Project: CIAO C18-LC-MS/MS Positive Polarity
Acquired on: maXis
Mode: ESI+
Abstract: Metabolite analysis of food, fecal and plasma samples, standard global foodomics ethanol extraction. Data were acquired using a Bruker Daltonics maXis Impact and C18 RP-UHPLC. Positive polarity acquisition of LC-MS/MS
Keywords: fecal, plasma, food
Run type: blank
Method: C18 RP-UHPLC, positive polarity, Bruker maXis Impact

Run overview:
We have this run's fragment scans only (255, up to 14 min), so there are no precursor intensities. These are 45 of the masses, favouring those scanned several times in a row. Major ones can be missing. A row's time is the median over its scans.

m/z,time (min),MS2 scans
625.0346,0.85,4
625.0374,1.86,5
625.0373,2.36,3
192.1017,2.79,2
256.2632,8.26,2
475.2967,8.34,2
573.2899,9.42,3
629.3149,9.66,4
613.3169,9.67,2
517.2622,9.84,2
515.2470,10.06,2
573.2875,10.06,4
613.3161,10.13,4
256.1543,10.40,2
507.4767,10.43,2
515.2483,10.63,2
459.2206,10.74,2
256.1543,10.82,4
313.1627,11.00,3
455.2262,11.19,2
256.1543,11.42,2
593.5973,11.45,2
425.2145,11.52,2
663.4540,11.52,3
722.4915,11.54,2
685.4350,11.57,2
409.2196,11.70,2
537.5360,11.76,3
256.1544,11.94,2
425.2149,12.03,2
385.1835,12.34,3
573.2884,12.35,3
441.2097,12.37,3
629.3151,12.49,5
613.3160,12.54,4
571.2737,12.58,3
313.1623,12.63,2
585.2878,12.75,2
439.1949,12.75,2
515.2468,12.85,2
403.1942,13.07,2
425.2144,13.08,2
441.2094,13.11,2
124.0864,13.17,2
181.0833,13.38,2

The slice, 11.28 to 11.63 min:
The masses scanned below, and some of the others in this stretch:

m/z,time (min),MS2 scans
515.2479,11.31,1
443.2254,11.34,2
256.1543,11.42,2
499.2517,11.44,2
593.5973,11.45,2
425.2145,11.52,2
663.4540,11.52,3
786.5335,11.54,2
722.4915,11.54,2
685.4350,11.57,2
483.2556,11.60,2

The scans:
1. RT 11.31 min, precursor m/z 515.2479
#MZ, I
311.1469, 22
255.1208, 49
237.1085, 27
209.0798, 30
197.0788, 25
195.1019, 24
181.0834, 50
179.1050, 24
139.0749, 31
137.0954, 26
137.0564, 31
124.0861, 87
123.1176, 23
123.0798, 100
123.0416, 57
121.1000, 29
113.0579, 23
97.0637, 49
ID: Ion formula probably C21H35N6O9+. The call may need more than this one scan. Confidence 0.57.
Peak assignments: 123.1176 C9H15+; 139.0749 C8H11O2+

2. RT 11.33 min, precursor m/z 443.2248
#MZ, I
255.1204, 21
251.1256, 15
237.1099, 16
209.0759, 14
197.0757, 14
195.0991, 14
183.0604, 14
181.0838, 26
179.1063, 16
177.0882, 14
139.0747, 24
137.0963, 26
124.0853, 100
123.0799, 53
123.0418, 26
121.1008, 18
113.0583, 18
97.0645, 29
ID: No formula scored well. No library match.

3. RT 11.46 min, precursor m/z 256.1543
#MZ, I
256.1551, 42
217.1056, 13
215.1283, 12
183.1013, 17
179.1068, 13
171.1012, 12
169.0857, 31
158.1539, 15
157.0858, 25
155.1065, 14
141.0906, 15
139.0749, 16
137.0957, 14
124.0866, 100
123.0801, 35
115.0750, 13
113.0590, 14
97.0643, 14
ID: Composition C13H22NO4+; not identified further. A better scan would help confirm this. Confidence 0.95.
Peak assignments: 97.0643 C6H9O+ (loss of C7H13NO3); 113.0590 C6H9O2+ (loss of C7H13NO2); 115.0750 C6H11O2+ (loss of C7H11NO2); 139.0749 C8H11O2+ (loss of C5H11NO2); 141.0906 C8H13O2+ (loss of C5H9NO2); 155.1065 C9H15O2+ (loss of C4H7NO2); 157.0858 C8H13O3+ (loss of C5H9NO); 158.1539 C9H20NO+ (loss of C4H2O3); 169.0857 C9H13O3+ (loss of C4H9NO); 171.1012 C9H15O3+ (loss of C4H7NO); 183.1013 C10H15O3+ (loss of C3H7NO); 215.1283 C11H19O4+ (loss of C2H3N); 256.1551 C13H22NO4+ (precursor)

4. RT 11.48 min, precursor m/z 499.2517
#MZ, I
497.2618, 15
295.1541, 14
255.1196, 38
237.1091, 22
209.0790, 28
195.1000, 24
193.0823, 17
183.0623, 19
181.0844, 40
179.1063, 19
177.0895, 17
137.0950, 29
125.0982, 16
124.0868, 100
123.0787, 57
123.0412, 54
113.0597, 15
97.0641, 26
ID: Ion formula probably C23H40NaO10+. Confidence 0.56.
Peak assignments: 97.0641 C6H9O+; 113.0597 C6H9O2+

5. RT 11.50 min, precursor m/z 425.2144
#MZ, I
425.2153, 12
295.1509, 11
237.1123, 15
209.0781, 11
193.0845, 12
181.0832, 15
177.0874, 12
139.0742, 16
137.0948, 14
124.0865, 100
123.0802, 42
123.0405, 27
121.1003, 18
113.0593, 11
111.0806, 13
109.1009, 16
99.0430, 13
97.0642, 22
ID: C20H34NaO8+; most likely C20H34O8 as [M+Na]+. No structure assigned. A better scan would help confirm this. Confidence 0.86.
Peak assignments: 97.0642 C6H9O+; 99.0430 C5H7O2+; 109.1009 C8H13+; 111.0806 C7H11O+; 113.0593 C6H9O2+; 139.0742 C8H11O2+; 425.2153 C20H34NaO8+ (precursor)

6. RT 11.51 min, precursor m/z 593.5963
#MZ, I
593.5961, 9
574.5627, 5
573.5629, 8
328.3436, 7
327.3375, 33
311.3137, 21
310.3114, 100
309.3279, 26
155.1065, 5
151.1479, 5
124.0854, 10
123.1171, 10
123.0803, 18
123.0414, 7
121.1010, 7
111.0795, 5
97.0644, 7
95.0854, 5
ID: Tentatively CCCCCCCCCCCCCCCCCC(=O)NCCNC(=O)CCCCCCCCCCCCCCCCC or a related isomer (C38H76N2O2, [M+H]+). Confidence 0.50. Likely class: Fatty Acyls.
Peak assignments: 95.0854 C7H11+; 97.0644 C6H9O+; 111.0795 C7H11O+; 123.1171 C9H15+; 151.1479 C11H19+; 155.1065 C9H15O2+; 309.3279 C20H41N2+; 310.3114 C20H40NO+; 327.3375 C20H43N2O+; 593.5961 C38H77N2O2+ (precursor)

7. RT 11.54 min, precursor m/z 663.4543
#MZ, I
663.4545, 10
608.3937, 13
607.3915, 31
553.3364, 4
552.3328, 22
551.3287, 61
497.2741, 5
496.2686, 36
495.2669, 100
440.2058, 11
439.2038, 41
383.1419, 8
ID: Level 2: Tris(2,4-di-tert-butylphenyl)phosphate | C42H63O4P | [M+H]+ | C(C)(C)(C)c1cc(C(C)(C)C)ccc1OP(=O)(Oc1ccc(C(C)(C)C)cc1C(C)(C)C)Oc1ccc(C(C)(C)C)cc1C(C)(C)C. (Organic acids and derivatives > Organic phosphoric acids and derivatives).
Peak assignments: 383.1419 C22H24O4P+; 439.2038 C26H32O4P+; 495.2669 C30H40O4P+ (loss of C12H24); 551.3287 C34H48O4P+ (loss of C8H16); 607.3915 C38H56O4P+ (loss of C4H8); 663.4545 C42H64O4P+ (precursor)

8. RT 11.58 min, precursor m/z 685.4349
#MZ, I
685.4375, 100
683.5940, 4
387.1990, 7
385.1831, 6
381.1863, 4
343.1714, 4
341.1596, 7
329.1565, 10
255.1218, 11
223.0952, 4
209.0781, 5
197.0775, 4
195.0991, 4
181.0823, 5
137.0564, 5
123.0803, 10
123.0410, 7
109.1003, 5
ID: Elutes with scan 7, and the two masses fit one molecule, C42H63O4P, as [M+H]+ there and [M+Na]+ here. From this scan alone: No formula scored well. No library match.

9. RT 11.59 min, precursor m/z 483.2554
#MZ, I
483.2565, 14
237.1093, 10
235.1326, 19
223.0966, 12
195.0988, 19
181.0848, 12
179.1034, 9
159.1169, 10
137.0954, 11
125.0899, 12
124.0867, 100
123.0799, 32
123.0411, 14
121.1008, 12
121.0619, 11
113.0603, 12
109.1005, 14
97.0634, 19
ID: Small ions: 159.1169 C12H15+, 113.0603 C6H9O2+, 109.1005 C8H13+. Ranked ion formulas (unconfirmed): C23H40NaO9+, score 0.14. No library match.

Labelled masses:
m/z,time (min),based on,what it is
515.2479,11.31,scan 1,tentatively C21H35N6O9+
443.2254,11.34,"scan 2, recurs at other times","no label (perhaps background, or a peak's tail)"
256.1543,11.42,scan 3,probably C13H22NO4+
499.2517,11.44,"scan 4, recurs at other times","tentatively C23H40NaO10+ (perhaps background, or a peak's tail)"
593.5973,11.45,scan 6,"tentatively CCCCCCCCCCCCCCCCCC(=O)NCCNC(=O)CCCCCCCCCCCCCCCCC or an isomer, C38H76N2O2 [M+H]+, usually a lab contaminant"
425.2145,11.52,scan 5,probably C20H34O8 [M+Na]+
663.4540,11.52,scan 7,"putatively Tris(2,4-di-tert-butylphenyl)phosphate, C42H63O4P [M+H]+, usually a lab contaminant"
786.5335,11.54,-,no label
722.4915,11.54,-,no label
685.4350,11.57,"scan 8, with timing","probably [M+Na]+ of the molecule that gives 663.4540 (putatively Tris(2,4-di-tert-butylphenyl)phosphate), usually a lab contaminant"
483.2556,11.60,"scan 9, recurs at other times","no label (perhaps background, or a peak's tail)"

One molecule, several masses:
- At 11.52 min, 2 masses probably come from one molecule, putatively Tris(2,4-di-tert-butylphenyl)phosphate (C42H63O4P), usually a lab contaminant: 663.4540 [M+H]+ and 685.4350 [M+Na]+.